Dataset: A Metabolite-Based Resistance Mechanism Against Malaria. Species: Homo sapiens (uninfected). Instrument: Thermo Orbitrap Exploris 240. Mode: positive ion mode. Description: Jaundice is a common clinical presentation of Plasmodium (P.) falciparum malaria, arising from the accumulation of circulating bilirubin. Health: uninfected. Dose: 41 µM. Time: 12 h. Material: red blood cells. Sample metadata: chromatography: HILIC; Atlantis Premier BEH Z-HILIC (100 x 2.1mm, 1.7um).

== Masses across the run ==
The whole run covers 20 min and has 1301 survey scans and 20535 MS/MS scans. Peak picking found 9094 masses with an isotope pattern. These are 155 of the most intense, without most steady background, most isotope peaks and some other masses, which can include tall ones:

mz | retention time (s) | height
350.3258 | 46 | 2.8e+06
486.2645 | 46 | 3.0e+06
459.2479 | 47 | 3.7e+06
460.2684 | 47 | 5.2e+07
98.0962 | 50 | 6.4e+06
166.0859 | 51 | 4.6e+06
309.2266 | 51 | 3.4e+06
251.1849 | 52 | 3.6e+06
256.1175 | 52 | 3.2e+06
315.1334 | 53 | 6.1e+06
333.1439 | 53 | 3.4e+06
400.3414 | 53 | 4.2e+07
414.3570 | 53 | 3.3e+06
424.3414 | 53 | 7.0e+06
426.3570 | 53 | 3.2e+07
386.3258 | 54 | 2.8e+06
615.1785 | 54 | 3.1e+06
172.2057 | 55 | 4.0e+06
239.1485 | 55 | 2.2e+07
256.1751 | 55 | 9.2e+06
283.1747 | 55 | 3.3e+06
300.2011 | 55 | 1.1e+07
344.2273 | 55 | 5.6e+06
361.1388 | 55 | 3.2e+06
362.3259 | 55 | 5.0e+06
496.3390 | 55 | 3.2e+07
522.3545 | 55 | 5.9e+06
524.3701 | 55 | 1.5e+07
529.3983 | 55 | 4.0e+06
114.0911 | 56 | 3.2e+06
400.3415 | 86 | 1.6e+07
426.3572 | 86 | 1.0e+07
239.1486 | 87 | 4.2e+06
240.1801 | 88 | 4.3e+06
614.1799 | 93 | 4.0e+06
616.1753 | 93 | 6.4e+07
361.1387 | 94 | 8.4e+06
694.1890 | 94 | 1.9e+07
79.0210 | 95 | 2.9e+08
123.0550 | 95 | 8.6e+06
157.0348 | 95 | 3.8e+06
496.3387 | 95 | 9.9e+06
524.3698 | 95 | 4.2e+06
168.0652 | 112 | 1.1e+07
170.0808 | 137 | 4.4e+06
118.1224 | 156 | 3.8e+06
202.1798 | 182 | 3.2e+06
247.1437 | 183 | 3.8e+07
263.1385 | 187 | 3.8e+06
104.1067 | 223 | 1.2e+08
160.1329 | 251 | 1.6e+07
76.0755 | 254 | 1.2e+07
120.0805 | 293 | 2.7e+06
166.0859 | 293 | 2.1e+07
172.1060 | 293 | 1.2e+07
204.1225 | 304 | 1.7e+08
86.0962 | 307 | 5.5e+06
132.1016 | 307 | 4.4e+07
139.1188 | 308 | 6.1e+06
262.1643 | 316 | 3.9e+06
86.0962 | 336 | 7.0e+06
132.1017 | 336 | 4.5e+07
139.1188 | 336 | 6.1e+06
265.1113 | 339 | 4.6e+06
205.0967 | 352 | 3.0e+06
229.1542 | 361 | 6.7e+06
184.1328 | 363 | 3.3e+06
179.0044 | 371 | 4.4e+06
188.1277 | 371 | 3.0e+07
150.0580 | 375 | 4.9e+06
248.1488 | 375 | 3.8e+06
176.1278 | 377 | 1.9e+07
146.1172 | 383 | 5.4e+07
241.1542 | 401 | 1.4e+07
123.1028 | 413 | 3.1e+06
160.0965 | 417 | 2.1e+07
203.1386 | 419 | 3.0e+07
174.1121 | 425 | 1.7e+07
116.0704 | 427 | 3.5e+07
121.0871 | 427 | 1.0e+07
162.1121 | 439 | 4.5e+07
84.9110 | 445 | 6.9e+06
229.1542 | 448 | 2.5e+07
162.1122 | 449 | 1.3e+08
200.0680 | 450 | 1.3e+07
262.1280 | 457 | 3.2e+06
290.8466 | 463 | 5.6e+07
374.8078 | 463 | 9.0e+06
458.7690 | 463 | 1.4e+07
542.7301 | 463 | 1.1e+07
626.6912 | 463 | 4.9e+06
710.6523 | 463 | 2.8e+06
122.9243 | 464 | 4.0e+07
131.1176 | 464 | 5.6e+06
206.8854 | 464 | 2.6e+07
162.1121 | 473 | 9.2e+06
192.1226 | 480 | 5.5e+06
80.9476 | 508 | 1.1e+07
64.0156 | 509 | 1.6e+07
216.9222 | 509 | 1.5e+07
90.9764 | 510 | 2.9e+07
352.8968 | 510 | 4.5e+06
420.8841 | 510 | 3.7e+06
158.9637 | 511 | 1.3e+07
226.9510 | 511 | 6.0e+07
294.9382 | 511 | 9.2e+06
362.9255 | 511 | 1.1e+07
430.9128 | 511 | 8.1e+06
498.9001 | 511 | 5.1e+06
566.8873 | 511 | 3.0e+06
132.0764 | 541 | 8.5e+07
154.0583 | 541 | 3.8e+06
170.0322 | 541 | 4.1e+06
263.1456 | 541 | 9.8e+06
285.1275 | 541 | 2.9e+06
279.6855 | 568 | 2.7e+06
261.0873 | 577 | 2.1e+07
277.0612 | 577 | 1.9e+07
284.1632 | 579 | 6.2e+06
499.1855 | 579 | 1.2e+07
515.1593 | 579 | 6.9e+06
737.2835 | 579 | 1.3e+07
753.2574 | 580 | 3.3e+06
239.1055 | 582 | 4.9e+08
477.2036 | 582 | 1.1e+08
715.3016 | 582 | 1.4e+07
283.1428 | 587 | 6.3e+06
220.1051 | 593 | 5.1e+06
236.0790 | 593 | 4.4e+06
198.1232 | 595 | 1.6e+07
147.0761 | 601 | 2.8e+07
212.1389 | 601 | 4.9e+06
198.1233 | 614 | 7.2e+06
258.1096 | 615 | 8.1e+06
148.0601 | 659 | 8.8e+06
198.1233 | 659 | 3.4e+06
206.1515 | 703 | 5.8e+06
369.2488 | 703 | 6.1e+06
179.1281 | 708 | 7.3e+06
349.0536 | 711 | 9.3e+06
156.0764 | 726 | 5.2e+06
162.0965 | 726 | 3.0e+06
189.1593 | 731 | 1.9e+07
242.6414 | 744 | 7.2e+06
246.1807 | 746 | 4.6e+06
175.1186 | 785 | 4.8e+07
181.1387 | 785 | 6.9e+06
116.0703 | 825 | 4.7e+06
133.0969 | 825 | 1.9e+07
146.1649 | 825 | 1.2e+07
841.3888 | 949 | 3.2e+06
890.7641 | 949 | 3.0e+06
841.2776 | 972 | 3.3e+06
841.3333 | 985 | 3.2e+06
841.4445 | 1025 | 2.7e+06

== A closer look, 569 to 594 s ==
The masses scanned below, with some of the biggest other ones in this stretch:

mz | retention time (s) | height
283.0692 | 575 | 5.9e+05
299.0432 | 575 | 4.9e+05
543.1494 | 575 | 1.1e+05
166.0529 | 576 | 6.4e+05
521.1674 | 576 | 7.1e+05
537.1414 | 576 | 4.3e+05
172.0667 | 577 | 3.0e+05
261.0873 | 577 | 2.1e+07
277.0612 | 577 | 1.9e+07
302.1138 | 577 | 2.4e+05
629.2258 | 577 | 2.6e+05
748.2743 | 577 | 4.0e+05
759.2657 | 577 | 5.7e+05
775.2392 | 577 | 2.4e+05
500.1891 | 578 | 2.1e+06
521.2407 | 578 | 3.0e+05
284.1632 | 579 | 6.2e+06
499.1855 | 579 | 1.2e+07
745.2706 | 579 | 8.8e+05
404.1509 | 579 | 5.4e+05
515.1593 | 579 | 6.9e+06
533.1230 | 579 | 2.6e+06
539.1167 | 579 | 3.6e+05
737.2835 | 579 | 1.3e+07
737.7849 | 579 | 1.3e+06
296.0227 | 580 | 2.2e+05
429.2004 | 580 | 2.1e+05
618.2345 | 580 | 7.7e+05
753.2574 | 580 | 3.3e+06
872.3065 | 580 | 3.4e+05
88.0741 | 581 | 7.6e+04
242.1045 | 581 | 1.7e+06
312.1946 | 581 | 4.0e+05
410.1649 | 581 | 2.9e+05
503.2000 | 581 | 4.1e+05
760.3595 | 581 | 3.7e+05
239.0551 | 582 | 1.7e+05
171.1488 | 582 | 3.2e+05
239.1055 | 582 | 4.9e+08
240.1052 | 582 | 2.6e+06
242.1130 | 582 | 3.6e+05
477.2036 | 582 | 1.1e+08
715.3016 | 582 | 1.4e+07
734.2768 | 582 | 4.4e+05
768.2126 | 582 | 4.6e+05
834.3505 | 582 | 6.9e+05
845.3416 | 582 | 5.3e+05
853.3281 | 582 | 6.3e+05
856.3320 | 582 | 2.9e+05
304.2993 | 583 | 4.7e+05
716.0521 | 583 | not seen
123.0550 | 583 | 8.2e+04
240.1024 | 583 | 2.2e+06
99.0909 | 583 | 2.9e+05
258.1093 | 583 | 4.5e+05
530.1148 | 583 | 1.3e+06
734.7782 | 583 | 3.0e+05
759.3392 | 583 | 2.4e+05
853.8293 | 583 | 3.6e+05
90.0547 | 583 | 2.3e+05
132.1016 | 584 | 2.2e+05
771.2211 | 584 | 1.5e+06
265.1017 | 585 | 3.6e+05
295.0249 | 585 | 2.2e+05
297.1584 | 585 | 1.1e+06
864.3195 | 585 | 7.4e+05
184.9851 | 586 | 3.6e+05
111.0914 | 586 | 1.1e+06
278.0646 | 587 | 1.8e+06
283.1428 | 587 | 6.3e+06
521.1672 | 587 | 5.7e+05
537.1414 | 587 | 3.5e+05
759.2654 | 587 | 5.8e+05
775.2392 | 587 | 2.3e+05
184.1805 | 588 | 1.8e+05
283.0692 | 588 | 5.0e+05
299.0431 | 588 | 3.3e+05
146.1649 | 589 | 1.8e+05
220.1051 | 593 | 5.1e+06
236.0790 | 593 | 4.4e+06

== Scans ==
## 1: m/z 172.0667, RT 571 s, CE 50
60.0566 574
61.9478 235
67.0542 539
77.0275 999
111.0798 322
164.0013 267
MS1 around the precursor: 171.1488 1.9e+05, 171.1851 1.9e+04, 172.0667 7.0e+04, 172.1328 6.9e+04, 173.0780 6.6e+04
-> Small ions: 111.0798 C7H11O+. No confident formula. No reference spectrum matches. The spectrum may be mixed.

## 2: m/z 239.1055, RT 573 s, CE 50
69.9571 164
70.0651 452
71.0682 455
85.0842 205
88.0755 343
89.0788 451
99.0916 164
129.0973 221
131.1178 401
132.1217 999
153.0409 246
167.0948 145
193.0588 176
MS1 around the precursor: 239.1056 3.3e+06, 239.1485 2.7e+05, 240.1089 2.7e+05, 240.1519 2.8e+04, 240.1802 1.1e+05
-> The ion is C8H19N2O4S+.

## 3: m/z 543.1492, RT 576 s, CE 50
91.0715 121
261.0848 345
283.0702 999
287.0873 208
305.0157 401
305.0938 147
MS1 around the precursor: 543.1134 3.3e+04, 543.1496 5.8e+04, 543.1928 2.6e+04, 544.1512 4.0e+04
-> No confident formula. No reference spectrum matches. The spectrum may be mixed.

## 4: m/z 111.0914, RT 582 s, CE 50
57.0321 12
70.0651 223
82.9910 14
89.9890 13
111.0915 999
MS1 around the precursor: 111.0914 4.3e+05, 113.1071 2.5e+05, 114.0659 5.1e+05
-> The ion is C6H11N2+. (p = 0.99).
Assigned peaks:
70.0651 = C4H8N+ (C2H3N lost)
111.0915 = C6H11N2+ precursor

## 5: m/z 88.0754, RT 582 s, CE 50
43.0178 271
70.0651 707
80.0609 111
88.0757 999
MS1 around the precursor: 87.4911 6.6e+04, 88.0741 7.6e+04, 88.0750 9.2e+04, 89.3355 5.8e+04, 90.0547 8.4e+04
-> The ion is C4H10NO+. May be an in-source fragment. (p = 0.98).
Assigned peaks:
43.0178 = C2H3O+ (C2H7N lost)
70.0651 = C4H8N+ (H2O lost)
88.0757 = C4H10NO+ precursor

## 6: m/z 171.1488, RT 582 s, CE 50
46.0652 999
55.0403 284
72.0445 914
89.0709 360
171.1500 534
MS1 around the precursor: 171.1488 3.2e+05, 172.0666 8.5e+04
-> C9H19N2O+; most likely C9H18N2O as [M+H]+. No structure assigned. (p = 0.91). Likely class: Organic carbonic acids and derivatives.
Assigned peaks:
46.0652 = C2H8N+ (C7H11NO lost)
72.0445 = C3H6NO+ (C6H13N lost)
89.0709 = C3H9N2O+ (C6H10 lost)
171.1500 = C9H19N2O+ precursor
Structure candidates for C9H18N2O [M+H]+, most likely first:
3-Cyclohexyl-1,1-dimethylurea, CN(C)C(=O)NC1CCCCC1: 0.15
not listed: 0.85

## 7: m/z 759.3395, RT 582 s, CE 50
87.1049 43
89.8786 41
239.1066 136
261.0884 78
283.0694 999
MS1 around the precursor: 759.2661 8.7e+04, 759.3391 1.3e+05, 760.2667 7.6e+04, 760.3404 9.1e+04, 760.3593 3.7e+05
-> No confident formula. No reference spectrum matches.

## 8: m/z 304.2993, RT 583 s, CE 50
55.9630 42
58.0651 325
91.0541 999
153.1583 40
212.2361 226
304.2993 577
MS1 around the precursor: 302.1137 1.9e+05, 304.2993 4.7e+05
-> [M]+ of C21H38N: Benzododecinium, CCCCCCCCCCCC[N+](C)(C)Cc1ccccc1, or an isomer much like it. (p = 0.97). Likely class: Benzene and substituted derivatives.
Assigned peaks:
58.0651 = C3H8N+
91.0541 = C7H7+
212.2361 = C14H30N+ (C7H8 lost)
304.2993 = C21H38N+ precursor

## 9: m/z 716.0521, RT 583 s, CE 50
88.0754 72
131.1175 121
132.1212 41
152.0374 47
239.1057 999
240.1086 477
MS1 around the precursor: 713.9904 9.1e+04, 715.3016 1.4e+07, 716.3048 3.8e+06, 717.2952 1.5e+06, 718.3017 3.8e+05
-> Small ions: 131.1175 C6H15N2O+, 88.0754 C4H10NO+. No confident formula. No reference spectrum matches.

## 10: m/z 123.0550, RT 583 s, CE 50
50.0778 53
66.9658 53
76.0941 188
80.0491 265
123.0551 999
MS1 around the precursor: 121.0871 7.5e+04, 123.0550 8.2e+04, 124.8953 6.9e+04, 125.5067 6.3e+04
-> C6H7N2O+; most likely C6H6N2O as [M+H]+. No structure assigned.

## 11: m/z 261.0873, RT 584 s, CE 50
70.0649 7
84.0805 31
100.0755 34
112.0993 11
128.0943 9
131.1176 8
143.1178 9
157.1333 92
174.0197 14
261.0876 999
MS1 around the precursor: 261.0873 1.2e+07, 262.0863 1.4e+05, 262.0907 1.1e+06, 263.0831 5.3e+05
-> Best structure, with high confidence: 4-(2-Hydroxyethyl)-1-piperazineethanesulfonic acid, O=S(=O)(O)CCN1CCN(CCO)CC1 (C8H18N2O4S, [M+Na]+). (p = 0.98). Likely class: Diazinanes.
Assigned peaks:
70.0649 = C4H8N+ (C4H10NNaO4S lost)
84.0805 = C5H10N+ (C3H8NNaO4S lost)
100.0755 = C5H10NO+ (C3H8NNaO3S lost)
131.1176 = C6H15N2O+ (C2H3NaO3S lost)
143.1178 = C7H15N2O+ (CH3NaO3S lost)
157.1333 = C8H17N2O+ (HNaO3S lost)
174.0197 = C4H9NNaO3S+ (C4H9NO lost)
261.0876 = C8H18N2NaO4S+ precursor
Structure candidates for C8H18N2O4S [M+Na]+, most likely first:
4-(2-Hydroxyethyl)-1-piperazineethanesulfonic acid, O=S(=O)(O)CCN1CCN(CCO)CC1: 0.98
not listed: 0.02

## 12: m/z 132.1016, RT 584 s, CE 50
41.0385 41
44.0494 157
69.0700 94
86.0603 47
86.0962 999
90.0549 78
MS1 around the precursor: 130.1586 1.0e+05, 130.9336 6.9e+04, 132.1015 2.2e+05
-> [M+H]+ of C6H13NO2; probably Leucine, CC(C)CC(N)C(=O)O or a near isomer. (p = 0.82).
Assigned peaks:
41.0385 = C3H5+ (C3H9NO2 lost)
44.0494 = C2H6N+ (C4H8O2 lost)
69.0700 = C5H9+ (CH5NO2 lost)
86.0603 = C4H8NO+ (C2H6O lost)
86.0962 = C5H12N+ (CH2O2 lost)
90.0549 = C3H8NO2+ (C3H6 lost)

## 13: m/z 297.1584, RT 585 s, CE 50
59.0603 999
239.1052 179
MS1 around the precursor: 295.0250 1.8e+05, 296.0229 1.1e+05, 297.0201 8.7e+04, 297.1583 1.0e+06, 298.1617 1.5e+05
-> Best ion formula, uncertain: C18H21N2O2+. This scan alone may not settle the call. (p = 0.72).
Assigned peaks:
59.0603 = C2H7N2+

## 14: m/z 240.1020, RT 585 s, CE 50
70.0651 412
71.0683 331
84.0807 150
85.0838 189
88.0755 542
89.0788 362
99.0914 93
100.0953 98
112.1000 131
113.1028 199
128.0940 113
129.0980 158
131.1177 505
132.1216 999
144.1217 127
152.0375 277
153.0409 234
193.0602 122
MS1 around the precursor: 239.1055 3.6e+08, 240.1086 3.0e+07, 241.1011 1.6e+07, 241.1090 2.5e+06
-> Small ions: 131.1177 C6H15N2O+, 99.0914 C5H11N2+, 88.0755 C4H10NO+, 84.0807 C5H10N+, 70.0651 C4H8N+. Often a marker: 70.0651 (proline immonium); isomers are possible. No confident formula. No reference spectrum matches. The spectrum may be mixed.

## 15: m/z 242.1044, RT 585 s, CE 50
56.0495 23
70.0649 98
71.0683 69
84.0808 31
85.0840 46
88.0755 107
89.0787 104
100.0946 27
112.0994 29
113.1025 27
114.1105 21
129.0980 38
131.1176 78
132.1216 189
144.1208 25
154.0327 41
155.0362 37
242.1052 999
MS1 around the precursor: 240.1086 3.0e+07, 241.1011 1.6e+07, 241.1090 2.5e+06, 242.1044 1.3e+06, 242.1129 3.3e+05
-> Small ions: 88.0755 C4H10NO+, 84.0808 C5H10N+, 70.0649 C4H8N+, 56.0495 C3H6N+. Often a marker: 84.0808 (lysine or pipecolate immonium), 70.0649 (proline immonium); isomers are possible. No confident formula. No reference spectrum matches.

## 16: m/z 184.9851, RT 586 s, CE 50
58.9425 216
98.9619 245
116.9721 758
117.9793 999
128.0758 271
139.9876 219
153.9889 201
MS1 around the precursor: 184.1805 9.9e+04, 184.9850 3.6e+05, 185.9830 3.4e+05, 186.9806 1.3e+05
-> Reads as inorganic or metal-containing ion. (p = 0.80)

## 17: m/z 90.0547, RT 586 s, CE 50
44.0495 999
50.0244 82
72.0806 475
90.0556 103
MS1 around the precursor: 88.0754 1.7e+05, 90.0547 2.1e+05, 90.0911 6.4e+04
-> C3H8NO2+; most likely C3H7NO2 as [M+H]+. No structure assigned. (p = 0.76).
Assigned peaks:
44.0495 = C2H6N+ (CH2O2 lost)
90.0556 = C3H8NO2+ precursor
Structure candidates for C3H7NO2 [M+H]+, most likely first:
Alanine, CC(N)C(=O)O: 0.14
not listed: 0.86

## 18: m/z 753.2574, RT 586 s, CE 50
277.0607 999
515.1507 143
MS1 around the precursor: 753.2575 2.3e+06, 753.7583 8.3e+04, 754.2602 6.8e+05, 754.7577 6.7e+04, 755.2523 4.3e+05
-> Formula candidates: C40H41N4O9S+, score 0.10. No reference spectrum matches.

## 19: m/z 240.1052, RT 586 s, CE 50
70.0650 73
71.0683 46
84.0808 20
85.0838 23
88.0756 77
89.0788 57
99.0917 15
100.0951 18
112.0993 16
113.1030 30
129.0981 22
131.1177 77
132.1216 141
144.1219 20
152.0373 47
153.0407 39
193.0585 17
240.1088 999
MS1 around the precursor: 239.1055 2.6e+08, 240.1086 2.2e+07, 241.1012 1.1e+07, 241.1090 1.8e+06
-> Small ions: 88.0756 C4H10NO+, 84.0808 C5H10N+, 70.0650 C4H8N+. Often a marker: 70.0650 (proline immonium); isomers are possible. No confident formula. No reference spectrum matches. The spectrum may be mixed.

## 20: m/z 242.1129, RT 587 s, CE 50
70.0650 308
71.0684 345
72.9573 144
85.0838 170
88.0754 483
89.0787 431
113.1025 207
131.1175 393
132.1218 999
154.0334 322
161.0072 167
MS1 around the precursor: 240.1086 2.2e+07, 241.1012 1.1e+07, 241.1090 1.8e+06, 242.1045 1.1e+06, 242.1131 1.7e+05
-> Small ions: 131.1175 C6H15N2O+, 88.0754 C4H10NO+, 70.0650 C4H8N+. Often a marker: 70.0650 (proline immonium); isomers are possible. No confident formula. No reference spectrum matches. The spectrum may be mixed.

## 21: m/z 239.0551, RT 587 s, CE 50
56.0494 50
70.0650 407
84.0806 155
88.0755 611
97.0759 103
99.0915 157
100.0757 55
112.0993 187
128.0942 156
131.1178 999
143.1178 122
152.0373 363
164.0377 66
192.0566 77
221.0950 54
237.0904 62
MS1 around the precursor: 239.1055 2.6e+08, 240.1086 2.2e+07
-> Small ions: 88.0755 C4H10NO+. No confident formula. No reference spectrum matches. The spectrum may be mixed.

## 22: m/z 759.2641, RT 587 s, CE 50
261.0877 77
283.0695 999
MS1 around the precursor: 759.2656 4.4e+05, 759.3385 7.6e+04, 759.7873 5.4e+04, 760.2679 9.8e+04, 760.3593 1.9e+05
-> Formula candidates: C25H53NaO22P+, score 0.38. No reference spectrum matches.

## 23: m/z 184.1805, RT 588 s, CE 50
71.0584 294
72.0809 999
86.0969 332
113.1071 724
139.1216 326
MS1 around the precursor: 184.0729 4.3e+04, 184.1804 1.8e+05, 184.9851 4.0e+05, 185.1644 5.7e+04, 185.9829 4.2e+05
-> C10H22N3+; most likely C10H21N3 as [M+H]+. No structure assigned. (p = 0.85).
Assigned peaks:
72.0809 = C4H10N+ (C6H12N2 lost)
86.0969 = C5H12N+ (C5H10N2 lost)
113.1071 = C6H13N2+ (C4H9N lost)

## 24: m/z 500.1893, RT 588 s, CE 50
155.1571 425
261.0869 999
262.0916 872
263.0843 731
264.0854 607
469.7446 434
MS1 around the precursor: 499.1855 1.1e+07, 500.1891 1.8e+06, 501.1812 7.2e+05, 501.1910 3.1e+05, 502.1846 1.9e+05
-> Best ion formula, uncertain: C16H36N4NaO8S2+. What was isolated is the M+1 isotope of that ion. (p = 0.86)

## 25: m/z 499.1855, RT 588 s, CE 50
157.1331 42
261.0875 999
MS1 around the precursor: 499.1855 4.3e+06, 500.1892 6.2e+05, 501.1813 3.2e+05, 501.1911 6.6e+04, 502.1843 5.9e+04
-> Appears at about the same time as scan 11, and the two masses fit one molecule, C8H18N2O4S, as [M+Na]+ there and [2M+Na]+ here. The ion is then C16H36N4NaO8S2+.
Assigned peaks:
157.1331 = C8H17N2O+

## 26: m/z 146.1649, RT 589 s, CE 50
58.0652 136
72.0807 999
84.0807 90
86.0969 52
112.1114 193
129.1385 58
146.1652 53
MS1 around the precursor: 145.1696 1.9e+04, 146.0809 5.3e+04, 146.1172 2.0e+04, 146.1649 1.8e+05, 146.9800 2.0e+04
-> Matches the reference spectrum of spermidine. Formula C7H19N3, ion [M+H]+, structure NCCCCNCCCN. Regioisomers cannot be ruled out by MS2.
Assigned peaks:
58.0652 = C3H8N+ (C4H12N2 lost)
72.0807 = C4H10N+ (C3H10N2 lost)
129.1385 = C7H17N2+ (NH3 lost)
146.1652 = C7H20N3+ precursor

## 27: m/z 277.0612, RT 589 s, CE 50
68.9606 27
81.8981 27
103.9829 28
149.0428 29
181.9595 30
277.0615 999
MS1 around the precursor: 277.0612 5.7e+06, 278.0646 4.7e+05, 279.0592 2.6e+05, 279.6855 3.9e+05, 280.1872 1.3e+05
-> Appears at about the same time as scan 11, and the two masses fit one molecule, C8H18N2O4S, as [M+Na]+ there and [M+K]+ here. The ion is then C8H18KN2O4S+.

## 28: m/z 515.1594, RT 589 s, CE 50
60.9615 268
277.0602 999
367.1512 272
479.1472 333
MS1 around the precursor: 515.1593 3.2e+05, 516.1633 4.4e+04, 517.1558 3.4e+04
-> Comes out with scan 11, and together they fit one molecule, C8H18N2O4S, as [M+Na]+ there and [2M+K]+ here. The ion is then C16H36KN4O8S2+.

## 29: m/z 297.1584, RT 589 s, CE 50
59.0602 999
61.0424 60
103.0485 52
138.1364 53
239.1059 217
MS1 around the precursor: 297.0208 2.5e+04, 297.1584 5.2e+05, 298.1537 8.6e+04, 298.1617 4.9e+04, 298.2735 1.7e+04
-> Best ion formula, uncertain: C18H21N2O2+. This scan alone may not settle the call. (p = 0.72).
Assigned peaks:
59.0602 = C2H7N2+
239.1059 = C16H15O2+ (C2H6N2 lost)

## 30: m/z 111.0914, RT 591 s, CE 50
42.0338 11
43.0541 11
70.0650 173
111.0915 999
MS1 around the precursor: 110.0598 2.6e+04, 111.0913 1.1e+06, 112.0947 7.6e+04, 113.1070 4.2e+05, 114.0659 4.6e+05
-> The ion is C6H11N2+. (p = 0.99).
Assigned peaks:
42.0338 = C2H4N+ (C4H7N lost)
43.0541 = C3H7+ (C3H4N2 lost)
70.0650 = C4H8N+ (C2H3N lost)
111.0915 = C6H11N2+ precursor

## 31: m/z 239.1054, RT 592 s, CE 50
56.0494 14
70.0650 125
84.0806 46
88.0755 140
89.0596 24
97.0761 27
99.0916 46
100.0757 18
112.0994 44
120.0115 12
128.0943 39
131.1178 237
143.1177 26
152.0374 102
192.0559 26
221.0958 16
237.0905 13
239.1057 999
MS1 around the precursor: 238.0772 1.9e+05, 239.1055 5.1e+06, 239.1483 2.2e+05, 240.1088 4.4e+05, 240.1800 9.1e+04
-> [M+H]+, C8H18N2O4S, O=S(=O)([O-])CCN1CC[NH+](CCO)CC1, 4-(2-Hydroxyethyl)-1-piperazineethanesulfonic acid [level 2].
Assigned peaks:
70.0650 = C4H8N+ (C4H11NO4S lost)
84.0806 = C5H10N+ (C3H9NO4S lost)
88.0755 = C4H10NO+ (C4H9NO3S lost)
97.0761 = C5H9N2+
99.0916 = C5H11N2+ (C3H8O4S lost)
100.0757 = C5H10NO+ (C3H9NO3S lost)
131.1178 = C6H15N2O+ (C2H4O3S lost)
143.1177 = C7H15N2O+ (CH4O3S lost)
152.0374 = C4H10NO3S+ (C4H9NO lost)
221.0958 = C8H17N2O3S+ (H2O lost)
239.1057 = C8H19N2O4S+ precursor

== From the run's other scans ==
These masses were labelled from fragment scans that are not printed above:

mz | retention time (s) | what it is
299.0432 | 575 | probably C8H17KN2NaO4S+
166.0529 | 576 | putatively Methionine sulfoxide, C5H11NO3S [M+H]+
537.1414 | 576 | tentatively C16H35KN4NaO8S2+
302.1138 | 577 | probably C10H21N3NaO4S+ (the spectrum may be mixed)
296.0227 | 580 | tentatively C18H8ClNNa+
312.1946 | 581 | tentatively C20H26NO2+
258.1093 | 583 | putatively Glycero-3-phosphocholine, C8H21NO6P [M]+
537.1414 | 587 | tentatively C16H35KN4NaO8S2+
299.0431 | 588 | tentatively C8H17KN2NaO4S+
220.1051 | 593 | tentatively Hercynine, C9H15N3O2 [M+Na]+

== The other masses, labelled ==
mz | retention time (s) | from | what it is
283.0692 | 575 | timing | probably [M+2Na-H]+ of the molecule that gives 261.0873 (C8H18N2O4S), usually a lab contaminant
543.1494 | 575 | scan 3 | unknown
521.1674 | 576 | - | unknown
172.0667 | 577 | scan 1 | unknown
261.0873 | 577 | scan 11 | 4-(2-Hydroxyethyl)-1-piperazineethanesulfonic acid, C8H18N2O4S [M+Na]+, usually a lab contaminant
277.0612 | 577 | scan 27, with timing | probably [M+K]+ of the molecule that gives 261.0873 (C8H18N2O4S), usually a lab contaminant
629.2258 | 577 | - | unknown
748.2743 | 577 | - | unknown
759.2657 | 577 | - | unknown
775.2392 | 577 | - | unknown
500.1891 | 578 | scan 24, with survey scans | probably an isotope peak of 499.1855
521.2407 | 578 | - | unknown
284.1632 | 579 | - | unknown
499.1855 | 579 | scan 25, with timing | probably [2M+Na]+ of the molecule that gives 261.0873 (C8H18N2O4S), usually a lab contaminant
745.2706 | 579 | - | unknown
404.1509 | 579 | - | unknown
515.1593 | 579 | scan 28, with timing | probably [2M+K]+ of the molecule that gives 239.1055 (C8H18N2O4S), usually a lab contaminant
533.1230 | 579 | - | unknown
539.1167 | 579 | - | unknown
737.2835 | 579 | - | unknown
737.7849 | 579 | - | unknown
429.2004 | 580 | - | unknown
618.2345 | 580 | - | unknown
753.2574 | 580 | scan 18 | unknown
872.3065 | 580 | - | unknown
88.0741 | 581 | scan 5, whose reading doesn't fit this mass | unknown
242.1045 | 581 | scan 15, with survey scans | probably an isotope peak of 239.1055
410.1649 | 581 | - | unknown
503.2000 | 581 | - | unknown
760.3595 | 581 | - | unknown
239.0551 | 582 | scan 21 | unknown
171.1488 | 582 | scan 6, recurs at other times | probably C9H18N2O [M+H]+ (perhaps background, or a peak's tail)
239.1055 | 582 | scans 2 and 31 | putatively 4-(2-Hydroxyethyl)-1-piperazineethanesulfonic acid, C8H18N2O4S [M+H]+, usually a lab contaminant
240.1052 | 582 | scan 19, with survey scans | probably an isotope peak of 239.1055
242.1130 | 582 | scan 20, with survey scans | probably an isotope peak of 239.1055
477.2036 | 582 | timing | probably [2M+H]+ of the molecule that gives 239.1055 (C8H18N2O4S), usually a lab contaminant
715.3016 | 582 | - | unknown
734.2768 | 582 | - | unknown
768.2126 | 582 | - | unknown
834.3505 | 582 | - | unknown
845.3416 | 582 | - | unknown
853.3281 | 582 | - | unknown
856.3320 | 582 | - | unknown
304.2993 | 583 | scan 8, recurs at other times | Benzododecinium or an isomer, C21H38N [M]+, usually a lab contaminant (perhaps background, or a peak's tail)
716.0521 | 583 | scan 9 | unknown
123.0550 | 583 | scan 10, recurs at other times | probably C6H6N2O [M+H]+ (perhaps background, or a peak's tail)
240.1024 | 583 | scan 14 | unknown
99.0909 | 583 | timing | probably an in-source fragment of the molecule that gives 239.1055 (C8H18N2O4S), usually a lab contaminant
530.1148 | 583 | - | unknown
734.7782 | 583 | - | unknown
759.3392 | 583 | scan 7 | unknown
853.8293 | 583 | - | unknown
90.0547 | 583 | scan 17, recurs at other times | probably C3H7NO2 [M+H]+ (perhaps background, or a peak's tail)
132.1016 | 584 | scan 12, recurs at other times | likely Leucine or an isomer, C6H13NO2 [M+H]+ (perhaps background, or a peak's tail)
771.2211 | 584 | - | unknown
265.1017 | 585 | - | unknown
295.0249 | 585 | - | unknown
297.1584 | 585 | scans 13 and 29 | tentatively C18H21N2O2+
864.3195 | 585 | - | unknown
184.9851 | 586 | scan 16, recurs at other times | probably an inorganic or metal-containing ion (perhaps background, or a peak's tail)
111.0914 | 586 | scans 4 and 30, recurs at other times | C6H11N2+ (perhaps background, or a peak's tail)
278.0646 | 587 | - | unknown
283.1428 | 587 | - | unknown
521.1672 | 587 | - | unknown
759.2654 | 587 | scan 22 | unknown
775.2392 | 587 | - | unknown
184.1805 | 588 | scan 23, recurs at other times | probably C10H21N3 [M+H]+ (perhaps background, or a peak's tail)
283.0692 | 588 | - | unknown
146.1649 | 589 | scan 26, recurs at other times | putatively spermidine, C7H19N3 [M+H]+ (perhaps background, or a peak's tail)
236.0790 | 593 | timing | probably [M+K]+ of the molecule that gives 220.1051 (tentatively Hercynine)

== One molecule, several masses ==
- At 577 s, 4 masses probably come from one molecule, 4-(2-Hydroxyethyl)-1-piperazineethanesulfonic acid (C8H18N2O4S), usually a lab contaminant: 261.0873 [M+Na]+, 277.0612 [M+K]+, 283.0692 [M+2Na-H]+ and 499.1855 [2M+Na]+.
- At 582 s, 4 masses probably come from one molecule, putatively 4-(2-Hydroxyethyl)-1-piperazineethanesulfonic acid (C8H18N2O4S), usually a lab contaminant: 239.1055 [M+H]+, 477.2036 [2M+H]+, 515.1593 [2M+K]+ and 99.0909 fragment.
- At 593 s, 2 masses probably come from one molecule, tentatively Hercynine (C9H15N3O2): 220.1051 [M+Na]+ and 236.0790 [M+K]+.